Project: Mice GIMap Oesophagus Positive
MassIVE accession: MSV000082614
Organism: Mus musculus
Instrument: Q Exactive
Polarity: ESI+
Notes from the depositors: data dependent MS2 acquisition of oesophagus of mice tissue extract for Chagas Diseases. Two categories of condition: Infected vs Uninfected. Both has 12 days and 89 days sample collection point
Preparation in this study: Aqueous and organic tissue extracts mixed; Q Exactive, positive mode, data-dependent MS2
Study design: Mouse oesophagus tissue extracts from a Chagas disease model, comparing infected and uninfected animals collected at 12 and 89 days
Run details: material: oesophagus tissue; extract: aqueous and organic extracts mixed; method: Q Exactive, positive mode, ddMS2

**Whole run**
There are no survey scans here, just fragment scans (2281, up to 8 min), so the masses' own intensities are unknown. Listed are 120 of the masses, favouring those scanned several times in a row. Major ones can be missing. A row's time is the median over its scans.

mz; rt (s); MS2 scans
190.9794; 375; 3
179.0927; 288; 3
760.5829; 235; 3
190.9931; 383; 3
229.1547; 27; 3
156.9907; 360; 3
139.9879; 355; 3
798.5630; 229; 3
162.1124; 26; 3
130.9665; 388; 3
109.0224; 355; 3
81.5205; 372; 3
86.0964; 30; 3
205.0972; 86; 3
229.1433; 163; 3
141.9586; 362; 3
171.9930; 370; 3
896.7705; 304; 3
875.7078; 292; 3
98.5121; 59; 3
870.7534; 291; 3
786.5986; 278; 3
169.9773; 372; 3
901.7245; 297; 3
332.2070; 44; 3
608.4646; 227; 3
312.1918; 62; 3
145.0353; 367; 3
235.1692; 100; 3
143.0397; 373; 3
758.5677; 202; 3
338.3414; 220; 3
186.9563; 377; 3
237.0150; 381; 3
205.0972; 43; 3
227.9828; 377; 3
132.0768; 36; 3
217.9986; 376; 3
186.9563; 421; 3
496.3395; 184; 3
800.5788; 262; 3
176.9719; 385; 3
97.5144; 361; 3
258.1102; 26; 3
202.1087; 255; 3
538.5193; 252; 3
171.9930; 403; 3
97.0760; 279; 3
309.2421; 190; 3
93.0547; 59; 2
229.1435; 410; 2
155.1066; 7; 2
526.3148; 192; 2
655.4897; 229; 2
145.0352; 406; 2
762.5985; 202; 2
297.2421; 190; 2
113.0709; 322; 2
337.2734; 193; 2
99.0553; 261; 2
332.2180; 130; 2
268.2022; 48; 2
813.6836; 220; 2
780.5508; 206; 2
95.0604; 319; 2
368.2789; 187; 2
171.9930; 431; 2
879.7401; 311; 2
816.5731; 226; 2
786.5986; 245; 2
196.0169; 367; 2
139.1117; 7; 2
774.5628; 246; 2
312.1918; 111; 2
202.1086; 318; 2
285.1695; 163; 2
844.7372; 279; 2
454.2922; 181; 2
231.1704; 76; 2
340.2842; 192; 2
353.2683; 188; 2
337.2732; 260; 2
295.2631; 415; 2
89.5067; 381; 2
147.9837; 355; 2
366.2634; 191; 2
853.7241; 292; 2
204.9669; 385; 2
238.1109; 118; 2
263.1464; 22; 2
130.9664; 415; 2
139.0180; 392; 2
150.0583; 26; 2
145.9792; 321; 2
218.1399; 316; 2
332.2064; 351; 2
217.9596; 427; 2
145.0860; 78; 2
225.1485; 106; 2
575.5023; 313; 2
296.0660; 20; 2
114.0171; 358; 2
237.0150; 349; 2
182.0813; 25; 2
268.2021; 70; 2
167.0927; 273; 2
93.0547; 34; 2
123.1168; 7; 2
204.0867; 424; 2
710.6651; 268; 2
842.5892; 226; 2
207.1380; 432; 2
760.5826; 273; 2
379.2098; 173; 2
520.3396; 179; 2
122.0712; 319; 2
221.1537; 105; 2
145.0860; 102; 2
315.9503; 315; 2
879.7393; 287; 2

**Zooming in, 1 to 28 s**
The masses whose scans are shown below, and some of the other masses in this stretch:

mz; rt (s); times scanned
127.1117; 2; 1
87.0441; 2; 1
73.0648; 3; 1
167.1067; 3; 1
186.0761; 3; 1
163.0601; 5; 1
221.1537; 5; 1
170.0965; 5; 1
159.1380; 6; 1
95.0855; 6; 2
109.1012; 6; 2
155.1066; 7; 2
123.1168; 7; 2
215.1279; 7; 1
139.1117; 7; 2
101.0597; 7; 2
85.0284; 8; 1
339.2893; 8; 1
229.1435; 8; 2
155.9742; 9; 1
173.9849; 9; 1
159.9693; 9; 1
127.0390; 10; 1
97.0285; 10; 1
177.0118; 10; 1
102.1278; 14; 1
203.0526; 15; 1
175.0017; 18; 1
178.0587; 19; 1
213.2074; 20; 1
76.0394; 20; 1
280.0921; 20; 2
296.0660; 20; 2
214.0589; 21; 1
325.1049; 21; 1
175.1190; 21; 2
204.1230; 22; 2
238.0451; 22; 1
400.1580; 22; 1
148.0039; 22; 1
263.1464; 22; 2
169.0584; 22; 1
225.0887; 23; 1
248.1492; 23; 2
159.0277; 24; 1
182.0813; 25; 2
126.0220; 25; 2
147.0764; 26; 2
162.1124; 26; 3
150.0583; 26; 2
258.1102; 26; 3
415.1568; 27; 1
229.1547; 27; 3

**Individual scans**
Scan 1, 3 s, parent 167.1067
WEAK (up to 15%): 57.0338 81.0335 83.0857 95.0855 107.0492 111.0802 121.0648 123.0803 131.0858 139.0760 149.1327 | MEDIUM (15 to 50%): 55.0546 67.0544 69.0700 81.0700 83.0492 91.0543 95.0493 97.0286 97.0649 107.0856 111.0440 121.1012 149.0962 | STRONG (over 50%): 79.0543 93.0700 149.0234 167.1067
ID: Ion formula C10H15O2+; adduct and structure open. Estimated probability 1.00.
Assigned peaks:
55.0546 = C4H7+
57.0338 = C3H5O+
67.0544 = C5H7+
69.0700 = C5H9+ (C5H6O2 lost)
79.0543 = C6H7+ (C4H8O2 lost)
81.0335 = C5H5O+ (C5H10O lost)
81.0700 = C6H9+ (C4H6O2 lost)
83.0492 = C5H7O+ (C5H8O lost)
83.0857 = C6H11+ (C4H4O2 lost)
91.0543 = C7H7+ (C3H8O2 lost)
93.0700 = C7H9+ (C3H6O2 lost)
95.0493 = C6H7O+ (C4H8O lost)
95.0855 = C7H11+ (C3H4O2 lost)
97.0286 = C5H5O2+ (C5H10 lost)
97.0649 = C6H9O+ (C4H6O lost)
107.0492 = C7H7O+ (C3H8O lost)
107.0856 = C8H11+ (C2H4O2 lost)
111.0440 = C6H7O2+ (C4H8 lost)
111.0802 = C7H11O+ (C3H4O lost)
121.0648 = C8H9O+ (C2H6O lost)
121.1012 = C9H13+ (CH2O2 lost)
123.0803 = C8H11O+ (C2H4O lost)
131.0858 = C10H11+ (2 H2O lost)
139.0760 = C8H11O2+ (C2H4 lost)
149.0962 = C10H13O+ (H2O lost)
167.1067 = C10H15O2+ precursor

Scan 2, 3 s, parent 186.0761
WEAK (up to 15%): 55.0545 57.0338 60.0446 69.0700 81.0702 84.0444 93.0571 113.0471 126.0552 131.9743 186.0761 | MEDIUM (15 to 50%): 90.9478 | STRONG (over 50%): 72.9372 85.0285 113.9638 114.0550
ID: Ion formula C8H12NO4+; adduct and structure open. Much of the strong signal is not assigned to this ion.

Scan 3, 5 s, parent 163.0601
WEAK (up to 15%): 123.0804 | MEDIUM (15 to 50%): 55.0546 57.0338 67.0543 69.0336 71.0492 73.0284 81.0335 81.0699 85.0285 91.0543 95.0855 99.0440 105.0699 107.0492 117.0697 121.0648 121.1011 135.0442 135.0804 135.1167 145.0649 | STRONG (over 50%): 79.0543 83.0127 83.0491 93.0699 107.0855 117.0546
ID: Ion formula C6H11O5+; adduct and structure open.

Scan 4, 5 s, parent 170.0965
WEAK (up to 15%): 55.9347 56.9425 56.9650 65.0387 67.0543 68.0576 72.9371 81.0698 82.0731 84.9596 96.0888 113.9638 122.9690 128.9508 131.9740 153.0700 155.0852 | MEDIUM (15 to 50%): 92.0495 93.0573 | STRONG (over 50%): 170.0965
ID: Ion formula C12H12N+; adduct and structure open. Estimated probability 0.98. Likely class: Benzene and substituted derivatives. A better scan would help confirm this.
Assigned peaks:
65.0387 = C5H5+
81.0698 = C6H9+ (C6H3N lost)
92.0495 = C6H6N+ (C6H6 lost)
93.0573 = C6H7N+•
153.0700 = C12H9+ (NH3 lost)
170.0965 = C12H12N+ precursor

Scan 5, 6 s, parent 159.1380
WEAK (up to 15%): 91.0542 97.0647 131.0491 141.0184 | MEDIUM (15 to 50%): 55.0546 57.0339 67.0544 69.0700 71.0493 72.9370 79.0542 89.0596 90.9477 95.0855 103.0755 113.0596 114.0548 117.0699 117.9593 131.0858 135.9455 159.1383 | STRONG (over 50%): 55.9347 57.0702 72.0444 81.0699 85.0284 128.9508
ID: Likely formula C9H18O2 ([M+H]+, ion C9H19O2+).

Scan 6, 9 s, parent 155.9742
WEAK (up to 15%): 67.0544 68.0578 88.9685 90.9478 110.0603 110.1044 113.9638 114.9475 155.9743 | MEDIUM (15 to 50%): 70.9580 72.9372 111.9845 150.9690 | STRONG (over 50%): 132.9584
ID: Reads as inorganic or metal-containing ion. Estimated probability 0.80.

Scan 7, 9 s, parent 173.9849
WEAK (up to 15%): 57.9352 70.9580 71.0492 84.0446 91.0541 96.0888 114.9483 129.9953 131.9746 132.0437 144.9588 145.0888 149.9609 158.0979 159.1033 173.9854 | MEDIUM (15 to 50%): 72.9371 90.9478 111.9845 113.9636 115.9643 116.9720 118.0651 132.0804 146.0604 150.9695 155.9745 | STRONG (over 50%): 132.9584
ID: Reads as inorganic or metal-containing ion. Estimated probability 0.65.

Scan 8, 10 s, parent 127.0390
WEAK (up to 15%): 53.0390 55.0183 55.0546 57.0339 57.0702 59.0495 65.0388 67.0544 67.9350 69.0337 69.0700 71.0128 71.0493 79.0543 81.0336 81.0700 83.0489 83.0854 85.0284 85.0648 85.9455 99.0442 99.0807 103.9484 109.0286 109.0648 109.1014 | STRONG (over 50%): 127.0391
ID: Ion formula C6H7O3+; adduct and structure open. Estimated probability 1.00.
Assigned peaks:
53.0390 = C4H5+ (C2H2O3 lost)
55.0183 = C3H3O+ (C3H4O2 lost)
55.0546 = C4H7+ (C2O3 lost)
57.0339 = C3H5O+ (C3H2O2 lost)
65.0388 = C5H5+ (CH2O3 lost)
69.0337 = C4H5O+ (C2H2O2 lost)
71.0128 = C3H3O2+ (C3H4O lost)
71.0493 = C4H7O+ (C2O2 lost)
81.0336 = C5H5O+ (CH2O2 lost)
83.0489 = C5H7O+ (CO2 lost)
85.0284 = C4H5O2+ (C2H2O lost)
99.0442 = C5H7O2+ (CO lost)
109.0286 = C6H5O2+ (H2O lost)
127.0391 = C6H7O3+ precursor

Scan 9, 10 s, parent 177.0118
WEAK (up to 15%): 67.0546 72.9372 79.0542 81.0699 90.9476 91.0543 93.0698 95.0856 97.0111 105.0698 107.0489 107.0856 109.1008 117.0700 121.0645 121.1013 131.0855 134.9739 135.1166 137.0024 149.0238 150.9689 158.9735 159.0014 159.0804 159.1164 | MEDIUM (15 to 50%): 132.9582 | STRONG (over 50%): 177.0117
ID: Ion formula C8H5N2OS+; adduct and structure open. May be an in-source fragment.

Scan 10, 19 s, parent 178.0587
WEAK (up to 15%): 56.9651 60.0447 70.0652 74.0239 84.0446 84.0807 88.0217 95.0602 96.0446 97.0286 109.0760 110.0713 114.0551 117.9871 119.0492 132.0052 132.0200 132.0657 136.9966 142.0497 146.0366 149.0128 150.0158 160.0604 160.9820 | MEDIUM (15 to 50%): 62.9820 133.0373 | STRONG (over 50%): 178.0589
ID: Likely histidine, NC(Cc1c[nH]cn1)C(=O)O (C6H9N3O2, [M+Na]+). Estimated probability 0.82. Likely class: Carboxylic acids and derivatives.
Assigned peaks:
60.0447 = C2H6NO+
70.0652 = C4H8N+
74.0239 = C2H4NO2+
84.0446 = C4H6NO+ (C2H3N2NaO lost)
95.0602 = C5H7N2+ (CH2NNaO2 lost)
96.0446 = C5H6NO+ (CH3N2NaO lost)
97.0286 = C5H5O2+ (CH4N3Na lost)
109.0760 = C6H9N2+ (NNaO2 lost)
110.0713 = C5H8N3+ histidine immonium
114.0551 = C5H8NO2+ (CHN2Na lost)
132.0052 = C5H3NNaO2+ (CH6N2 lost)
133.0373 = C5H6N2NaO+ (CH3NO lost)
178.0589 = C6H9N3NaO2+ precursor
Candidates for C6H9N3O2 [M+Na]+, with the chance of each:
0.82 histidine, NC(Cc1c[nH]cn1)C(=O)O
0.04 NC(Cc1cn2n1C2)C(=O)O
0.14 not listed

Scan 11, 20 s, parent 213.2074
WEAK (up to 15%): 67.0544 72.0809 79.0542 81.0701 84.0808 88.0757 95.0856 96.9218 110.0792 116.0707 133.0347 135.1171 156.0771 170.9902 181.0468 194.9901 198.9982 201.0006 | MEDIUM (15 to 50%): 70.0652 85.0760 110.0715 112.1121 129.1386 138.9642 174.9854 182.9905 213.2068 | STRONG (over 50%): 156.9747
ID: Best ion formula, uncertain: C11H25N4+. The call may need more than this one scan.

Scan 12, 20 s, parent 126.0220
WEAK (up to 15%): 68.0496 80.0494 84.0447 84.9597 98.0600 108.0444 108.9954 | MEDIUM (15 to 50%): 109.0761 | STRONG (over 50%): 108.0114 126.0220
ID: C2H7NO3S, seen as [M+H]+; assigned to Taurine, NCCS(=O)(=O)O. Estimated probability 0.97. Likely class: Organic sulfonic acids and derivatives.
Assigned peaks:
108.0114 = C2H6NO2S+ (H2O lost)
108.9954 = C2H5O3S+ (NH3 lost)
126.0220 = C2H8NO3S+ precursor
Candidates for C2H7NO3S [M+H]+, with the chance of each:
0.97 Taurine, NCCS(=O)(=O)O
0.03 not listed

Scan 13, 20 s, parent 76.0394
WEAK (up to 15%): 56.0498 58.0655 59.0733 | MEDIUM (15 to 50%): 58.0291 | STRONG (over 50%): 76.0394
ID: Likely formula C2H5NO2 ([M+H]+, ion C2H6NO2+). Estimated probability 0.97. Likely class: Carboxylic acids and derivatives.
Assigned peaks:
58.0291 = C2H4NO+ (H2O lost)
76.0394 = C2H6NO2+ precursor
Candidates for C2H5NO2 [M+H]+, with the chance of each:
0.45 Glycine, NCC(=O)O
0.55 not listed

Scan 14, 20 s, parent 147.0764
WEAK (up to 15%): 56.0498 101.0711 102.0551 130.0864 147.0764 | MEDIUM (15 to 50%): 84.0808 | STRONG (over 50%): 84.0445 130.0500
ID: C5H10N2O3, seen as [M+H]+. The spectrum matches Glutamine, O=C(O)C(N)CCC(=N)O (MSI level 2). Compound class: Carboxylic acids and derivatives.
Assigned peaks:
56.0498 = C3H6N+ (C2H5NO3 lost)
84.0445 = C4H6NO+ (CH5NO2 lost)
101.0711 = C4H9N2O+ (CH2O2 lost)
102.0551 = C4H8NO2+ (CH3NO lost)
130.0500 = C5H8NO3+ (NH3 lost)
147.0764 = C5H11N2O3+ precursor

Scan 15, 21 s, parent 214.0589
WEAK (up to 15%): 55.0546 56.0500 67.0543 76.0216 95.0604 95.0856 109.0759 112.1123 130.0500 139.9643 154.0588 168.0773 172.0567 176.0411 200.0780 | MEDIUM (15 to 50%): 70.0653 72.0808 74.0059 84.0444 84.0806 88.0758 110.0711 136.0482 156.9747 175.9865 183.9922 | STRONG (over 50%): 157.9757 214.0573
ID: Best ion formula, uncertain: C6H13KN3O3+. This ion alone may not settle the call.

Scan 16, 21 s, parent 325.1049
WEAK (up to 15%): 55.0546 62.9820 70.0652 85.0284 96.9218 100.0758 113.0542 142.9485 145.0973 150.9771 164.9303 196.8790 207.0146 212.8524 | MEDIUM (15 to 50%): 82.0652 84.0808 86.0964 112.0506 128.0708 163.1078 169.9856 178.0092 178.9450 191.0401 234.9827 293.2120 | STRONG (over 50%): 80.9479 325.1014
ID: Fragments with one fitting formula: 163.1078 C6H15N2O3+, 145.0973 C6H13N2O2+, 128.0708 C6H10NO2+, 112.0506 C4H6N3O+, 100.0758 C5H10NO+, 86.0964 C5H12N+, 85.0284 C4H5O2+, 84.0808 C5H10N+, 82.0652 C5H8N+, 70.0652 C4H8N+, 55.0546 C4H7+.

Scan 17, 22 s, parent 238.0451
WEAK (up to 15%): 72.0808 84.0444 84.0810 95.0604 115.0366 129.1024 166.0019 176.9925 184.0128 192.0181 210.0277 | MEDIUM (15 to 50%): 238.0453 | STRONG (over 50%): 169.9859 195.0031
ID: [M+Na]+ of C5H14NO6P; best candidate, uncertain: glycerol-3-phosphoethanolamine, NCCOP(=O)(O)OCC(O)CO. Estimated probability 0.59.
Assigned peaks:
84.0810 = C5H10N+
176.9925 = C3H7NaO5P+ (C2H7NO lost)
195.0031 = C3H9NaO6P+ (C2H5N lost)
238.0453 = C5H14NNaO6P+ precursor
Candidates for C5H14NO6P [M+Na]+, with the chance of each:
0.59 glycerol-3-phosphoethanolamine, NCCOP(=O)(O)OCC(O)CO
0.41 not listed

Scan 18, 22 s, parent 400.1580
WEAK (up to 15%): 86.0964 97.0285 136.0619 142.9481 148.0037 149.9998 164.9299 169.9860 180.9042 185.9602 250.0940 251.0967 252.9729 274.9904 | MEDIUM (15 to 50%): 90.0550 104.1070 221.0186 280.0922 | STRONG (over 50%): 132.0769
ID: Fragments with one fitting formula: 104.1070 C5H14NO+, 90.0550 C3H8NO2+, 86.0964 C5H12N+.

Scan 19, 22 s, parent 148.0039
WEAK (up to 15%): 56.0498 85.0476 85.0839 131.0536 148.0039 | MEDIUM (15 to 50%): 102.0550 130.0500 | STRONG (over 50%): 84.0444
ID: Comes out with scan 12, and together they fit one molecule, C2H7NO3S, as [M+H]+ there and [M+Na]+ here. So this ion is probably C2H7NNaO3S+.

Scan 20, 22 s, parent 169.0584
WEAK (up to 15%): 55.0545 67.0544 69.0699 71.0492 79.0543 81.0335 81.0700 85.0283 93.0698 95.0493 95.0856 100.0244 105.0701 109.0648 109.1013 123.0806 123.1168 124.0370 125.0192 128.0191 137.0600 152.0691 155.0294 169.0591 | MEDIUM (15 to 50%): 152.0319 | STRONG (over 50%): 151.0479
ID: Comes out with scan 14, and together they fit one molecule, C5H10N2O3, as [M+H]+ there and [M+Na]+ here. Likely Glutamine, NC(=O)CCC(N)C(=O)O (C5H10N2O3, [M+Na]+). Estimated probability 0.87. Likely class: Carboxylic acids and derivatives.
Assigned peaks:
67.0544 = C5H7+
124.0370 = C4H7NNaO2+ (CH3NO lost)
151.0479 = C5H8N2NaO2+ (H2O lost)
152.0319 = C5H7NNaO3+ (NH3 lost)
169.0591 = C5H10N2NaO3+ precursor
Candidates for C5H10N2O3 [M+Na]+, with the chance of each:
0.87 Glutamine, NC(=O)CCC(N)C(=O)O
0.13 not listed

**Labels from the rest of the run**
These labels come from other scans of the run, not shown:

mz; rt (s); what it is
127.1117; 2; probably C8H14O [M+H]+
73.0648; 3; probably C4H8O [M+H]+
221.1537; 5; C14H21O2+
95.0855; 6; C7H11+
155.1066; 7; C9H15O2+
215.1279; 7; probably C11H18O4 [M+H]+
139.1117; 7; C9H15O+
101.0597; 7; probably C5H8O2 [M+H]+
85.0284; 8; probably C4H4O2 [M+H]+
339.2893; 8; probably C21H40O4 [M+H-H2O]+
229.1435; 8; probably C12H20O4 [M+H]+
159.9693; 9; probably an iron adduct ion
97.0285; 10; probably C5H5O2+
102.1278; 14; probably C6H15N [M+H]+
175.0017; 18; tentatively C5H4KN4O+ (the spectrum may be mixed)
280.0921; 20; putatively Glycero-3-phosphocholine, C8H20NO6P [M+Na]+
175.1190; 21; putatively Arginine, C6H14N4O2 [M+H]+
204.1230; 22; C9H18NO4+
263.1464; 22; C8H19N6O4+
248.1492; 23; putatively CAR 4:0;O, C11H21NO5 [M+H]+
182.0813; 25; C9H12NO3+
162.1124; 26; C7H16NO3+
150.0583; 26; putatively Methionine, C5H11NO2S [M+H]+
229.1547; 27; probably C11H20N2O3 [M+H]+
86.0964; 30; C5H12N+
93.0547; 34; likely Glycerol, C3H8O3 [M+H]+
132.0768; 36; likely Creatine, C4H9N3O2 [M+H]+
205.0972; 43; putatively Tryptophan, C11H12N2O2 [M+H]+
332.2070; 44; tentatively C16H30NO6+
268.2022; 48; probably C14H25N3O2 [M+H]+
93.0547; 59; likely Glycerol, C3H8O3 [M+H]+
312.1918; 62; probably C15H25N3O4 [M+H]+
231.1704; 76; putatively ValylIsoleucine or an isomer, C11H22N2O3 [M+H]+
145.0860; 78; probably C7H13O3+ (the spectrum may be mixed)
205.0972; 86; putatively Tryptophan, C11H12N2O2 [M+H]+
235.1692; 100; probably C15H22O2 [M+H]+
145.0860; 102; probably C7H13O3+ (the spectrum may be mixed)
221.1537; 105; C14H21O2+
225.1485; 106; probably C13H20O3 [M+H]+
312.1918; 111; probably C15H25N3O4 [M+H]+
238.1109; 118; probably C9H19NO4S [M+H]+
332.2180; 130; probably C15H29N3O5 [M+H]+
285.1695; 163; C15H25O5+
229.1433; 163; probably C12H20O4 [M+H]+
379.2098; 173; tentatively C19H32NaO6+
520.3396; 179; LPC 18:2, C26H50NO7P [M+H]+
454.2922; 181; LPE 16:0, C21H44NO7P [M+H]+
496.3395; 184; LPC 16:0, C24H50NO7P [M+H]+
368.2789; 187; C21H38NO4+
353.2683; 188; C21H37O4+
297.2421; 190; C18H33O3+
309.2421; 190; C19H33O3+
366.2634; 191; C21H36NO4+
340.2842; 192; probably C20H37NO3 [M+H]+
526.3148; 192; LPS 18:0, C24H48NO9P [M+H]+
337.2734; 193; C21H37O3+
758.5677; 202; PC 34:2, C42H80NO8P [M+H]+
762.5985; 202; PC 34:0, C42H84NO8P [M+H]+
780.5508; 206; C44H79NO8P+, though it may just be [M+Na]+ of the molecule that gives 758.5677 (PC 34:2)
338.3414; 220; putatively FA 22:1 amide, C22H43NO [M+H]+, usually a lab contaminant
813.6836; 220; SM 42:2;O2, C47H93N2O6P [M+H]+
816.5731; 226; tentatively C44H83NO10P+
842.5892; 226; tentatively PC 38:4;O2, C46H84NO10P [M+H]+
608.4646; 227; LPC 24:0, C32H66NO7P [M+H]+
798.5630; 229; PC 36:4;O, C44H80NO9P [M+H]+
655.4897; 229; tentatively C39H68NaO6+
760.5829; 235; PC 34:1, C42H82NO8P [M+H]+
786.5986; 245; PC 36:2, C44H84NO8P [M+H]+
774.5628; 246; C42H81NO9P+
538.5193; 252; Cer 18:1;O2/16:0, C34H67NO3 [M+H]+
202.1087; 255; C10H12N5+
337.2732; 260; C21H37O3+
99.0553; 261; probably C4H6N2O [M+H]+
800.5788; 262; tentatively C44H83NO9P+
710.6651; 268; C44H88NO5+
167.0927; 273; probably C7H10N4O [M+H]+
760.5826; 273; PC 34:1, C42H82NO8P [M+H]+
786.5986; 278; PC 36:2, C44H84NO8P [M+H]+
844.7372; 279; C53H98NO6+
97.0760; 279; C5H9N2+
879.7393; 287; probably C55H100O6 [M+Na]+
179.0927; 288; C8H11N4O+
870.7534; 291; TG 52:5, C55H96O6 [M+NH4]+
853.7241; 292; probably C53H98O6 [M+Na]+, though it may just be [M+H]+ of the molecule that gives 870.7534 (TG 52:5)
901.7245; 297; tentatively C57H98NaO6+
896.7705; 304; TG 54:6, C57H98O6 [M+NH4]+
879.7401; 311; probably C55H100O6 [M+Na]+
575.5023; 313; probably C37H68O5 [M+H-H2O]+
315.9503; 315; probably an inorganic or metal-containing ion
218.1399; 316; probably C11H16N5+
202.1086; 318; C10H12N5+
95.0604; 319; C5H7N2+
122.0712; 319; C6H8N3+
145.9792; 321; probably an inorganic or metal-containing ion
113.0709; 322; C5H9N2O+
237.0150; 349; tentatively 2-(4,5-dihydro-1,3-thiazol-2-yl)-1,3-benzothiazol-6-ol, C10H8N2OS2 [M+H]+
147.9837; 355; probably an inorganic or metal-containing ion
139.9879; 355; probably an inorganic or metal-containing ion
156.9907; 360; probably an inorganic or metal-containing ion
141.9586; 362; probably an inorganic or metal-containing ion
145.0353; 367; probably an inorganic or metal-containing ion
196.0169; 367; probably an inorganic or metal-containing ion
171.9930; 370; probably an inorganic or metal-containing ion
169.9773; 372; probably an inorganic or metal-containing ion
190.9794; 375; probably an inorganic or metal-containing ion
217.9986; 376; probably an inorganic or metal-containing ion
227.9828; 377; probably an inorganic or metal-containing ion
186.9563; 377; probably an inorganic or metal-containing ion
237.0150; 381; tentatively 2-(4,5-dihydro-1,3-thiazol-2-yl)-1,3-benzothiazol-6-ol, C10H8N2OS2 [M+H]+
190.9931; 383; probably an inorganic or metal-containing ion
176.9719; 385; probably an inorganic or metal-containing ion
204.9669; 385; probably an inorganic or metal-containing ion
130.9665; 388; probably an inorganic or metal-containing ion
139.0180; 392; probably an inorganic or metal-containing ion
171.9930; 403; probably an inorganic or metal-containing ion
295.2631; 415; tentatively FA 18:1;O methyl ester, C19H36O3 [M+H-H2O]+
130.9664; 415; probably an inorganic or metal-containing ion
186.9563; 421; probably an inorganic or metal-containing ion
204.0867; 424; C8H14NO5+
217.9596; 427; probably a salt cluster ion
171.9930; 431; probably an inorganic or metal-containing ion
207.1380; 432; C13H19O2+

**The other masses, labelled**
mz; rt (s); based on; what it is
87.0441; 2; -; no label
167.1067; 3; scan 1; C10H15O2+
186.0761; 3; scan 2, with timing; probably [2M+NH4]+ of the molecule that gives 85.0284 (C4H4O2)
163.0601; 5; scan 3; probably C6H11O5+
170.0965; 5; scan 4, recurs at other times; probably C12H12N+ (perhaps background, or a peak's tail)
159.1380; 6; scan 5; probably C9H18O2 [M+H]+
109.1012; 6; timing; probably [M+H-H2O]+ of the molecule that gives 127.1117 (C8H14O)
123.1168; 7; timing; probably [M+H-2H2O]+ of the molecule that gives 159.1380 (C9H18O2)
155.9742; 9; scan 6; probably an inorganic or metal-containing ion
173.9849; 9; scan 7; probably an inorganic or metal-containing ion
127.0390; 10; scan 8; C6H7O3+
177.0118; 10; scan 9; probably C8H5N2OS+
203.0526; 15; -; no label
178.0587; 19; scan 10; likely histidine, C6H9N3O2 [M+Na]+
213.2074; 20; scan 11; tentatively C11H25N4+
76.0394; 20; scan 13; probably C2H5NO2 [M+H]+
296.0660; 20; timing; probably [M+K]+ of the molecule that gives 280.0921 (putatively Glycero-3-phosphocholine)
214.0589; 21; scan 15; tentatively C6H13KN3O3+
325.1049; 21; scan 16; no label
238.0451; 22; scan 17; tentatively glycerol-3-phosphoethanolamine, C5H14NO6P [M+Na]+
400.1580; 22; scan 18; no label
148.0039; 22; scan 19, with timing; probably [M+Na]+ of the molecule that gives 126.0220 (Taurine)
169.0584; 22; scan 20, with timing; probably [M+Na]+ of the molecule that gives 147.0764 (putatively Glutamine)
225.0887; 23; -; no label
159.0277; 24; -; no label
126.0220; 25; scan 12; Taurine, C2H7NO3S [M+H]+
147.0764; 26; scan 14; putatively Glutamine, C5H10N2O3 [M+H]+
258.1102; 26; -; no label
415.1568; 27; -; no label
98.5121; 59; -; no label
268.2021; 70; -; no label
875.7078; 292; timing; probably [M+Na]+ of the molecule that gives 870.7534 (TG 52:5)
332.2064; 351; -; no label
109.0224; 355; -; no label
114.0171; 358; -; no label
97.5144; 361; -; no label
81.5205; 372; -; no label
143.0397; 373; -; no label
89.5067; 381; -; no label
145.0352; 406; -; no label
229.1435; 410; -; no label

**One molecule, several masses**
- At 2 s, 2 masses probably come from one molecule, C8H14O: 127.1117 [M+H]+ and 109.1012 [M+H-H2O]+.
- At 6 s, 2 masses probably come from one molecule, C9H18O2: 159.1380 [M+H]+ and 123.1168 [M+H-2H2O]+.
- At 8 s, 2 masses probably come from one molecule, C4H4O2: 85.0284 [M+H]+ and 186.0761 [2M+NH4]+.
- At 20 s, 2 masses probably come from one molecule, putatively Glycero-3-phosphocholine (C8H20NO6P): 280.0921 [M+Na]+ and 296.0660 [M+K]+.
- At 25 s, 2 masses probably come from one molecule, Taurine (C2H7NO3S): 126.0220 [M+H]+ and 148.0039 [M+Na]+.
- At 26 s, 2 masses probably come from one molecule, putatively Glutamine (C5H10N2O3): 147.0764 [M+H]+ and 169.0584 [M+Na]+.
- At 291 s, 2 masses probably come from one molecule, TG 52:5 (C55H96O6): 870.7534 [M+NH4]+ and 875.7078 [M+Na]+.